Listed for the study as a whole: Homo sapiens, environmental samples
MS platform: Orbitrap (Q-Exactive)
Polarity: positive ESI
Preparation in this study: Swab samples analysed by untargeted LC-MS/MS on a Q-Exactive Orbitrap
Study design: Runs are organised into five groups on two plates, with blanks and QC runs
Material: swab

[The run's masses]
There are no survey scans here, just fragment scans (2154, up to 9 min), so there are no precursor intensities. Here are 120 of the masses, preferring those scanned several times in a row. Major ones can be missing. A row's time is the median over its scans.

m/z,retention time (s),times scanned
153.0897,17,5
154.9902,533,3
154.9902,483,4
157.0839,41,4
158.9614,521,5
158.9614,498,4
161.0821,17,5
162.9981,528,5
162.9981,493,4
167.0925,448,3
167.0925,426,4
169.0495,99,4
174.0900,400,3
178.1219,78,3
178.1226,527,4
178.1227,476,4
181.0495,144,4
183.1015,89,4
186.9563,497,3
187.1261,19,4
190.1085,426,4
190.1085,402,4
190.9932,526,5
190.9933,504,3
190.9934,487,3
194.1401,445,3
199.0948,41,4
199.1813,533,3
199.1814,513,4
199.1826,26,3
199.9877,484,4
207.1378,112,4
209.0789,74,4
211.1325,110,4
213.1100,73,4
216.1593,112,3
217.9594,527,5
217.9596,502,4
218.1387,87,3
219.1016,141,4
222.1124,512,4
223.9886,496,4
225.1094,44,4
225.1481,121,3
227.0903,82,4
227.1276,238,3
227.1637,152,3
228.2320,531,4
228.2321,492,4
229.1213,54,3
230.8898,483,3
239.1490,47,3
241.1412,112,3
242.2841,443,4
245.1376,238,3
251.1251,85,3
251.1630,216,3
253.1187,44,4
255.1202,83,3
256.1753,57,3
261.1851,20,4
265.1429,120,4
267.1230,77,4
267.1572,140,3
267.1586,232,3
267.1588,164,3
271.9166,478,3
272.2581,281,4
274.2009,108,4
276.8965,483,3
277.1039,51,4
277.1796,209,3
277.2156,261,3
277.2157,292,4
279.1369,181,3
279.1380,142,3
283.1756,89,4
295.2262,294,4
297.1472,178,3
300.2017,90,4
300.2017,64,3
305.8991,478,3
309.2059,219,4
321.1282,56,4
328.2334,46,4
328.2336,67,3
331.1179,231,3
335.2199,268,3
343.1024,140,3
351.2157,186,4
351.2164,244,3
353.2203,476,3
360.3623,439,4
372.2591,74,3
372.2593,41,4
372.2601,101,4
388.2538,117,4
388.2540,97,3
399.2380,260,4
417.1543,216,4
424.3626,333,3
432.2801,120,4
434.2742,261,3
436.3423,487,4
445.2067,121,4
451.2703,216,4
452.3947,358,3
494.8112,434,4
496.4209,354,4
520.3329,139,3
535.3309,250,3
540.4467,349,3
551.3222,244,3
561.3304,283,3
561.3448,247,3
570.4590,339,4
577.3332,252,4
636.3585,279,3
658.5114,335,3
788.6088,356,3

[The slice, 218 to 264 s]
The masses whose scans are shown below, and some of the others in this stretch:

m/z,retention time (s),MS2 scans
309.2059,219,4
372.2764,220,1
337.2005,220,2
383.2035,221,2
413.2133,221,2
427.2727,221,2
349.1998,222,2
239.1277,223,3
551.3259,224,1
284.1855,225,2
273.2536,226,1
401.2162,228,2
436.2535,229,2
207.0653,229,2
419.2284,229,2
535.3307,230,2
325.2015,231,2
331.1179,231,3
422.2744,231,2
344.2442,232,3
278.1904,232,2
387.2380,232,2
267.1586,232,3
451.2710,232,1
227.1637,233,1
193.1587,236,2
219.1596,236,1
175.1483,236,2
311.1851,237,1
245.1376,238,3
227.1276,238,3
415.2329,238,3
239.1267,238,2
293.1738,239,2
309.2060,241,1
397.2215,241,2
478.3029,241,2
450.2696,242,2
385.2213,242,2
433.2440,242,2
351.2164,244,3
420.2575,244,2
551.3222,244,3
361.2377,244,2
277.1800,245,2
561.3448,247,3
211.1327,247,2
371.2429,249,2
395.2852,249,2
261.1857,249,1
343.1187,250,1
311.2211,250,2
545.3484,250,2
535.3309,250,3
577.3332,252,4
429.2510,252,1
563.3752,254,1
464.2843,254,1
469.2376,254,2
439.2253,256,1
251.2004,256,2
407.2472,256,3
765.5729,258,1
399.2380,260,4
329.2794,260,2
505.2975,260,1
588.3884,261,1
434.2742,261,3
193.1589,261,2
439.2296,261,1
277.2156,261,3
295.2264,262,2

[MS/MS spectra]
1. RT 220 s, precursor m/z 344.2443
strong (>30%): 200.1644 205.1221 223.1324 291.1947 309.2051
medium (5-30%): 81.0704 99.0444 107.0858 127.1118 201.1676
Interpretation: Best ion formula, uncertain: C18H34NO5+. This scan alone may not settle the call.
Peak assignments:
- m/z 309.2051 C18H29O4+ loss of H2O + NH3
- m/z 291.1947 C18H27O3+ loss of 2 H2O + NH3
- m/z 200.1644 C11H22NO2+
- m/z 127.1118 C8H15O+
- m/z 107.0858 C8H11+
- m/z 99.0444 C5H7O2+
- m/z 81.0704 C6H9+

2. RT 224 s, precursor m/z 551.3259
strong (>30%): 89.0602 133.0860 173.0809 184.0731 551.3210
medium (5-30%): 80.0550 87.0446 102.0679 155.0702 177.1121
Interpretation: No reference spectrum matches. No confident formula. Small ions: 133.0860 C6H13O3+, 89.0602 C4H9O2+, 87.0446 C4H7O2+.

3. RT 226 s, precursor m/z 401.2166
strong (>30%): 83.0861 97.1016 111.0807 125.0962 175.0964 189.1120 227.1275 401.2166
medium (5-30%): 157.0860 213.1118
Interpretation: Best ion formula, uncertain: C20H33O8+.
Peak assignments:
- m/z 401.2166 C20H33O8+ precursor
- m/z 227.1275 C12H19O4+
- m/z 213.1118 C11H17O4+
- m/z 189.1120 C9H17O4+
- m/z 175.0964 C8H15O4+
- m/z 157.0860 C8H13O3+
- m/z 111.0807 C7H11O+
- m/z 97.1016 C7H13+
- m/z 83.0861 C6H11+

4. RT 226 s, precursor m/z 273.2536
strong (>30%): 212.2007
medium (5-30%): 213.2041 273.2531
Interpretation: Composition C15H33N2O2+; not identified further.
Peak assignments:
- m/z 273.2531 C15H33N2O2+ precursor
- m/z 212.2007 C13H26NO+ loss of C2H7NO

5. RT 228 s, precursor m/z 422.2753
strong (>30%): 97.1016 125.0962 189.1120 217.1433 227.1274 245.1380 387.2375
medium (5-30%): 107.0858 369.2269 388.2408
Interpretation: Best ion formula, uncertain: C20H40NO8+.
Peak assignments:
- m/z 387.2375 C20H35O7+ loss of H2O + NH3
- m/z 369.2269 C20H33O6+ loss of 2 H2O + NH3
- m/z 245.1380 C12H21O5+
- m/z 227.1274 C12H19O4+
- m/z 217.1433 C11H21O4+
- m/z 189.1120 C9H17O4+
- m/z 107.0858 C8H11+
- m/z 97.1016 C7H13+

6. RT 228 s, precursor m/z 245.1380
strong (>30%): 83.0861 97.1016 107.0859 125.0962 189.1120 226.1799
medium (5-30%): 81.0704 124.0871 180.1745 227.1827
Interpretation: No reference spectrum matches. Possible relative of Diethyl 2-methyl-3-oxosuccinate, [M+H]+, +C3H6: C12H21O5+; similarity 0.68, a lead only. Formula candidates: C12H21O5+ 0.82. Top candidate: [M+H]+ of C12H20O5. Under C12H21O5+: assigned product ions: 189.1120 C9H17O4+, 107.0859 C8H11+, 97.1016 C7H13+, 83.0861 C6H11+, 81.0704 C6H9+. Precursor loses C6H10O5 to 83.0861.

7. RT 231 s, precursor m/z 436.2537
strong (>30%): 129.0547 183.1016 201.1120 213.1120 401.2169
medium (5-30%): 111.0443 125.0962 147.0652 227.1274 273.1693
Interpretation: Tentatively (AA-BD)2 linear, O=C(O)CCCCC(=O)OCCCCOC(=O)CCCCC(=O)OCCCCO (C20H34O9, [M+NH4]+).
Chance of each structure for C20H34O9 [M+NH4]+:
- (AA-BD)2 linear, O=C(O)CCCCC(=O)OCCCCOC(=O)CCCCC(=O)OCCCCO (0.58)
- not listed (0.42)
Peak assignments:
- m/z 401.2169 C20H33O8+ loss of H2O + NH3
- m/z 273.1693 C14H25O5+
- m/z 227.1274 C12H19O4+
- m/z 213.1120 C11H17O4+
- m/z 201.1120 C10H17O4+
- m/z 183.1016 C10H15O3+
- m/z 147.0652 C6H11O4+
- m/z 129.0547 C6H9O3+
- m/z 111.0443 C6H7O2+

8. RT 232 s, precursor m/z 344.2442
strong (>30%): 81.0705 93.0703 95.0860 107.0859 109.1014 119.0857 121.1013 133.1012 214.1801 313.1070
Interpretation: Best ion formula, uncertain: C18H34NO5+. This scan alone may not settle the call.
Peak assignments:
- m/z 214.1801 C12H24NO2+
- m/z 133.1012 C10H13+
- m/z 119.0857 C9H11+
- m/z 109.1014 C8H13+
- m/z 107.0859 C8H11+
- m/z 95.0860 C7H11+
- m/z 93.0703 C7H9+
- m/z 81.0705 C6H9+

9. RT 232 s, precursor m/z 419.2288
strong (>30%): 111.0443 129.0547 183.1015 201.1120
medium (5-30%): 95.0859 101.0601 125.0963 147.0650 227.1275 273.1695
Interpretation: Elutes with scan 7, and together they fit one molecule, C20H34O9, as [M+NH4]+ there and [M+H]+ here. That would make the ion C20H35O9+.
Peak assignments:
- m/z 273.1695 C14H25O5+
- m/z 227.1275 C12H19O4+
- m/z 201.1120 C10H17O4+
- m/z 183.1015 C10H15O3+
- m/z 147.0650 C6H11O4+
- m/z 129.0547 C6H9O3+
- m/z 111.0443 C6H7O2+
- m/z 101.0601 C5H9O2+
- m/z 95.0859 C7H11+

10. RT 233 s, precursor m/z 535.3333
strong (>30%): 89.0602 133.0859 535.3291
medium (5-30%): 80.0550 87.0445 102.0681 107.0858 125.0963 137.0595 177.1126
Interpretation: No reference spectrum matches. No confident formula. Small ions: 107.0858 C8H11+, 89.0602 C4H9O2+, 87.0445 C4H7O2+.

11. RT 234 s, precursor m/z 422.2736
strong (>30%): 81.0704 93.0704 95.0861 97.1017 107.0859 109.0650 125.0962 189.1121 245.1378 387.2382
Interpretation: Composition C20H40NO8+; not identified further.
Peak assignments:
- m/z 387.2382 C20H35O7+ loss of H2O + NH3
- m/z 245.1378 C12H21O5+
- m/z 189.1121 C9H17O4+
- m/z 109.0650 C7H9O+
- m/z 107.0859 C8H11+
- m/z 97.1017 C7H13+
- m/z 95.0861 C7H11+
- m/z 93.0704 C7H9+
- m/z 81.0704 C6H9+

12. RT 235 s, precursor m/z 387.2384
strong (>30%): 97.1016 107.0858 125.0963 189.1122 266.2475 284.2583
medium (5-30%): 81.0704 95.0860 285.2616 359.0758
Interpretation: Composition C20H35O7+; not identified further. This scan alone may not settle the call.
Peak assignments:
- m/z 189.1122 C9H17O4+
- m/z 107.0858 C8H11+
- m/z 97.1016 C7H13+
- m/z 95.0860 C7H11+
- m/z 81.0704 C6H9+

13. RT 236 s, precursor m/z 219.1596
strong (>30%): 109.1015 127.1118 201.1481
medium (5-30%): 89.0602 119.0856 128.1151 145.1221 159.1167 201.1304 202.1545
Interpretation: Ion C11H23O4+, likely [M+H]+ of C11H22O4; structure open.
Peak assignments:
- m/z 201.1481 C11H21O3+ loss of H2O
- m/z 145.1221 C8H17O2+ loss of C3H6O2
- m/z 127.1118 C8H15O+ loss of C3H8O3
- m/z 119.0856 C9H11+
- m/z 109.1015 C8H13+
- m/z 89.0602 C4H9O2+

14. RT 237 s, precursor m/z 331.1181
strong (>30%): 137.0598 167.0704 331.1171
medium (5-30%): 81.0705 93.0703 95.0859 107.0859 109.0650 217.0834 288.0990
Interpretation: Ion C18H19O6+, likely [M+H]+ of C18H18O6; structure open.
Peak assignments:
- m/z 331.1171 C18H19O6+ precursor
- m/z 288.0990 C16H16O5+•
- m/z 167.0704 C9H11O3+
- m/z 137.0598 C8H9O2+
- m/z 109.0650 C7H9O+
- m/z 107.0859 C8H11+
- m/z 95.0859 C7H11+
- m/z 93.0703 C7H9+
- m/z 81.0705 C6H9+

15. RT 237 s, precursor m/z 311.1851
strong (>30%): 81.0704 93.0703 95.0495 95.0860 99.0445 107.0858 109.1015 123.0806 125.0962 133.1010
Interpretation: Composition C17H27O5+; not identified further. This ion alone may not settle the call.
Peak assignments:
- m/z 133.1010 C10H13+
- m/z 109.1015 C8H13+
- m/z 107.0858 C8H11+
- m/z 99.0445 C5H7O2+
- m/z 95.0860 C7H11+
- m/z 95.0495 C6H7O+
- m/z 93.0703 C7H9+
- m/z 81.0704 C6H9+

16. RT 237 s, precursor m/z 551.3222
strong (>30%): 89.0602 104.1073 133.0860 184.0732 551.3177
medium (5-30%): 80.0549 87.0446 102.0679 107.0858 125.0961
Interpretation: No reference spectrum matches. No confident formula. Small ions: 133.0860 C6H13O3+, 107.0858 C8H11+, 104.1073 C5H14NO+, 89.0602 C4H9O2+, 87.0446 C4H7O2+.

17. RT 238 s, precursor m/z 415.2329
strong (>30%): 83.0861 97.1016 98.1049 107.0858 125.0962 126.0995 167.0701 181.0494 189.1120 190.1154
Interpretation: Best ion formula, uncertain: C21H35O8+.
Peak assignments:
- m/z 189.1120 C9H17O4+
- m/z 181.0494 C9H9O4+
- m/z 167.0701 C9H11O3+
- m/z 107.0858 C8H11+
- m/z 97.1016 C7H13+
- m/z 83.0861 C6H11+

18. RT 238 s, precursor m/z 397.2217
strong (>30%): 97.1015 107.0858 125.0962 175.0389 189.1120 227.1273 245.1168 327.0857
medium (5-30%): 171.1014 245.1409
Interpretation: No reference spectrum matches. Formula candidates: C21H33O7+ 0.54. Under C21H33O7+: peaks explained: 227.1273 C12H19O4+, 189.1120 C9H17O4+, 175.0389 C10H7O3+, 171.1014 C9H15O3+, 107.0858 C8H11+, 97.1015 C7H13+.

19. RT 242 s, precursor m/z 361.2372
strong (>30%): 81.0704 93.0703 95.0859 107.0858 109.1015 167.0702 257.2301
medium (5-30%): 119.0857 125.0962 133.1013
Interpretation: Composition C22H33O4+; not identified further.
Peak assignments:
- m/z 167.0702 C9H11O3+
- m/z 133.1013 C10H13+
- m/z 119.0857 C9H11+
- m/z 109.1015 C8H13+
- m/z 107.0858 C8H11+
- m/z 95.0859 C7H11+
- m/z 93.0703 C7H9+
- m/z 81.0704 C6H9+

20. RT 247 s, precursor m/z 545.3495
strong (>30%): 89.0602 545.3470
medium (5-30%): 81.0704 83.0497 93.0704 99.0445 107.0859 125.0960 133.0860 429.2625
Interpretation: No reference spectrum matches. Formula candidates: C32H49O7+ 0.25. Small ions: 133.0860 C6H13O3+, 107.0859 C8H11+, 99.0445 C5H7O2+, 93.0704 C7H9+, 89.0602 C4H9O2+, 83.0497 C5H7O+, 81.0704 C6H9+.

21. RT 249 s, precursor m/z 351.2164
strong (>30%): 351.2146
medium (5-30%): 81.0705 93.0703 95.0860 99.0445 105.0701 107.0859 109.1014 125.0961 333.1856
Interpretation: Best ion formula, uncertain: C20H31O5+.
Peak assignments:
- m/z 351.2146 C20H31O5+ precursor
- m/z 109.1014 C8H13+
- m/z 107.0859 C8H11+
- m/z 105.0701 C8H9+
- m/z 99.0445 C5H7O2+
- m/z 95.0860 C7H11+
- m/z 93.0703 C7H9+
- m/z 81.0705 C6H9+

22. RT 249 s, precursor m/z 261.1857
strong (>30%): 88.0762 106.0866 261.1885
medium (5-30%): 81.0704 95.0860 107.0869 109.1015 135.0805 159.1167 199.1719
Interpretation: Best ion formula, uncertain: C17H25O2+.
Peak assignments:
- m/z 159.1167 C12H15+
- m/z 109.1015 C8H13+
- m/z 95.0860 C7H11+
- m/z 81.0704 C6H9+

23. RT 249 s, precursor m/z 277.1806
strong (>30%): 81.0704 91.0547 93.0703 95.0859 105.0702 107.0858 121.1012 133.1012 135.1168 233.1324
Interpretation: Composition C17H25O3+; not identified further.
Peak assignments:
- m/z 135.1168 C10H15+
- m/z 133.1012 C10H13+
- m/z 107.0858 C8H11+
- m/z 105.0702 C8H9+
- m/z 95.0859 C7H11+
- m/z 93.0703 C7H9+
- m/z 91.0547 C7H7+
- m/z 81.0704 C6H9+

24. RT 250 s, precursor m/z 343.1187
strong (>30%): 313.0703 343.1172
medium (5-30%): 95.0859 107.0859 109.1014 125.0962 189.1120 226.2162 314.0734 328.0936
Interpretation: Ion C19H19O6+, likely [M+H]+ of C19H18O6; structure open.
Peak assignments:
- m/z 343.1172 C19H19O6+ precursor
- m/z 328.0936 C18H16O6+•
- m/z 313.0703 C17H13O6+ loss of C2H6
- m/z 109.1014 C8H13+
- m/z 107.0859 C8H11+
- m/z 95.0859 C7H11+

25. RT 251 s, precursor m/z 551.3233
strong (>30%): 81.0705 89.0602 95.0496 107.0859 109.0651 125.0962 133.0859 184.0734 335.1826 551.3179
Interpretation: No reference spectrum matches. No confident formula. Small ions: 109.0651 C7H9O+, 107.0859 C8H11+, 95.0496 C6H7O+, 89.0602 C4H9O2+, 81.0705 C6H9+.

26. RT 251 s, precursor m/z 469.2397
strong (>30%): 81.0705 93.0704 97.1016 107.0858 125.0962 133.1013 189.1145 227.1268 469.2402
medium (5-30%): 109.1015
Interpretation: Ion C22H38NaO9+, likely [M+Na]+ of C22H38O9; structure open. This scan alone may not settle the call.
Peak assignments:
- m/z 469.2402 C22H38NaO9+ precursor
- m/z 227.1268 C12H19O4+
- m/z 133.1013 C10H13+
- m/z 109.1015 C8H13+
- m/z 107.0858 C8H11+
- m/z 97.1016 C7H13+
- m/z 93.0704 C7H9+
- m/z 81.0705 C6H9+

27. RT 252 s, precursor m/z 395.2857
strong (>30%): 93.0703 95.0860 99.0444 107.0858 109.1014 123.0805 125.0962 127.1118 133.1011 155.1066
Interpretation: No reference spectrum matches. No confident formula. Small ions: 133.1011 C10H13+, 127.1118 C8H15O+, 109.1014 C8H13+, 107.0858 C8H11+, 99.0444 C5H7O2+, 95.0860 C7H11+, 93.0703 C7H9+.

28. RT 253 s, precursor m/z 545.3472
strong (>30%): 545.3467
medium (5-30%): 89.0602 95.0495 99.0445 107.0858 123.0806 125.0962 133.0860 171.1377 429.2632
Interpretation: Best ion formula, uncertain: C30H50NaO7+. This ion alone may not settle the call.
Peak assignments:
- m/z 545.3467 C30H50NaO7+ precursor
- m/z 429.2632 C24H38NaO5+
- m/z 171.1377 C10H19O2+
- m/z 107.0858 C8H11+
- m/z 99.0445 C5H7O2+
- m/z 95.0495 C6H7O+

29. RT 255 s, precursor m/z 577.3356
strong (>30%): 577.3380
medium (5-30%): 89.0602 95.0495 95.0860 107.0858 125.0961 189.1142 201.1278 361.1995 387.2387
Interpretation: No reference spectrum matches. No confident formula. Small ions: 107.0858 C8H11+, 95.0860 C7H11+, 95.0495 C6H7O+, 89.0602 C4H9O2+.

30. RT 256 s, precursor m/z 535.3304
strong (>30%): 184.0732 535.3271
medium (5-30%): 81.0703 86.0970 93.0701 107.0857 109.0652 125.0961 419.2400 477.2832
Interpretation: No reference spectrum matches. Formula candidates: C28H47N4O4S+ 0.09. Small ions: 109.0652 C7H9O+, 107.0857 C8H11+, 93.0701 C7H9+, 86.0970 C5H12N+, 81.0703 C6H9+.

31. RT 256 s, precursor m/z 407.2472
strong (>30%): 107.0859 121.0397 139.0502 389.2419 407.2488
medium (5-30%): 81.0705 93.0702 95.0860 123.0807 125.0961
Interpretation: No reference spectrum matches. No confident formula. Small ions: 139.0502 C6H7N2O2+, 107.0859 C8H11+, 95.0860 C7H11+, 93.0702 C7H9+, 81.0705 C6H9+.

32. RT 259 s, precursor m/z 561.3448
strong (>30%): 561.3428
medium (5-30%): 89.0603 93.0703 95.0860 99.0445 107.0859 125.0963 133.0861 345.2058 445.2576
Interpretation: Best ion formula, uncertain: C32H49O8+. This ion alone may not settle the call.
Peak assignments:
- m/z 561.3428 C32H49O8+ precursor
- m/z 445.2576 C26H37O6+
- m/z 345.2058 C21H29O4+
- m/z 107.0859 C8H11+
- m/z 99.0445 C5H7O2+
- m/z 95.0860 C7H11+
- m/z 93.0703 C7H9+

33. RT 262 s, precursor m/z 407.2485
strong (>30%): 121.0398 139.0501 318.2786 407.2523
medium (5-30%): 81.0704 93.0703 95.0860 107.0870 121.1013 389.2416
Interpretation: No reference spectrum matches. No confident formula. Small ions: 139.0501 C6H7N2O2+, 95.0860 C7H11+, 93.0703 C7H9+, 81.0704 C6H9+.

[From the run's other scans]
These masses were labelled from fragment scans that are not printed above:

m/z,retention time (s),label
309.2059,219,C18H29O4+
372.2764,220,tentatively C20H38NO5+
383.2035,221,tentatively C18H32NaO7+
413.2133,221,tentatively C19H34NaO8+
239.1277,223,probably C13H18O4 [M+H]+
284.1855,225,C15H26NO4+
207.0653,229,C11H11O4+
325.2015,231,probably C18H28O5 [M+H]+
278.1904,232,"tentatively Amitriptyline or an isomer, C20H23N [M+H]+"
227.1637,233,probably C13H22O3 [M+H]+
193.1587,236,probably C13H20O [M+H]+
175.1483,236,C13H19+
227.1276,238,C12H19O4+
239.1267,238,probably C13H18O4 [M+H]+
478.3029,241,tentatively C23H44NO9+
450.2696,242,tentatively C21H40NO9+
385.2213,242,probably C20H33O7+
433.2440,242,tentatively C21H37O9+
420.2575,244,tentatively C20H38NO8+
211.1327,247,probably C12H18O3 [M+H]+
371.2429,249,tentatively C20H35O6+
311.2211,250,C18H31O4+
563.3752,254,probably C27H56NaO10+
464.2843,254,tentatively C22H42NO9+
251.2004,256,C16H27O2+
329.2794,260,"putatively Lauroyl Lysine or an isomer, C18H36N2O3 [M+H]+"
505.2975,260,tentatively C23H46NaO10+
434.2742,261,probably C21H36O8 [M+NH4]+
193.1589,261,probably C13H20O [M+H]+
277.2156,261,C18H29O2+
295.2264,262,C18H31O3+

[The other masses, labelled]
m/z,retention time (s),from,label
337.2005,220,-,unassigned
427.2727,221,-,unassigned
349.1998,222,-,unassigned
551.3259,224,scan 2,unassigned
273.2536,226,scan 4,C15H33N2O2+
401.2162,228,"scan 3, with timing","probably [M+H-H2O]+ of the molecule that gives 436.2535 (tentatively (AA-BD)2 linear), usually a lab contaminant"
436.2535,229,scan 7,"tentatively (AA-BD)2 linear, C20H34O9 [M+NH4]+, usually a lab contaminant"
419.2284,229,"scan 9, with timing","probably [M+H]+ of the molecule that gives 436.2535 (tentatively (AA-BD)2 linear), usually a lab contaminant"
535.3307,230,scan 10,unassigned
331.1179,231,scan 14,probably C18H18O6 [M+H]+
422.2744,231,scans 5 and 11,tentatively C20H40NO8+
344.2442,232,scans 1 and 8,tentatively C18H34NO5+
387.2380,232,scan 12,probably C20H35O7+
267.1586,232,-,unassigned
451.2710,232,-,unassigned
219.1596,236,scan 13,probably C11H22O4 [M+H]+
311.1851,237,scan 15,probably C17H27O5+
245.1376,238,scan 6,unassigned
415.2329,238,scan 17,tentatively C21H35O8+
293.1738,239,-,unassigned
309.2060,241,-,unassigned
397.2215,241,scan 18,unassigned
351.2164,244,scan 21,tentatively C20H31O5+
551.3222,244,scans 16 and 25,unassigned
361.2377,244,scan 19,C22H33O4+
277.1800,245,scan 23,C17H25O3+
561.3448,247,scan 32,tentatively C32H49O8+
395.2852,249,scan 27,unassigned
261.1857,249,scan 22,tentatively C17H25O2+
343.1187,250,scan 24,probably C19H18O6 [M+H]+
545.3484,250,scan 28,tentatively C30H50NaO7+
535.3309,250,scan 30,unassigned
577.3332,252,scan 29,unassigned
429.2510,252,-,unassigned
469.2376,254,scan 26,probably C22H38O9 [M+Na]+
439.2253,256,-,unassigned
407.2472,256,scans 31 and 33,unassigned
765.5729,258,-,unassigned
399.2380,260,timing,probably [M+H-H2O]+ of the molecule that gives 434.2742 (C21H36O8)
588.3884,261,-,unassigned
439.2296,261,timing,probably [M+Na]+ of the molecule that gives 434.2742 (C21H36O8)

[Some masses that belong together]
- At 229 s, 3 masses probably come from one molecule, tentatively (AA-BD)2 linear (C20H34O9), usually a lab contaminant: 436.2535 [M+NH4]+, 419.2284 [M+H]+ and 401.2162 [M+H-H2O]+.
- At 261 s, 3 masses probably come from one molecule, C21H36O8: 434.2742 [M+NH4]+, 439.2296 [M+Na]+ and 399.2380 [M+H-H2O]+.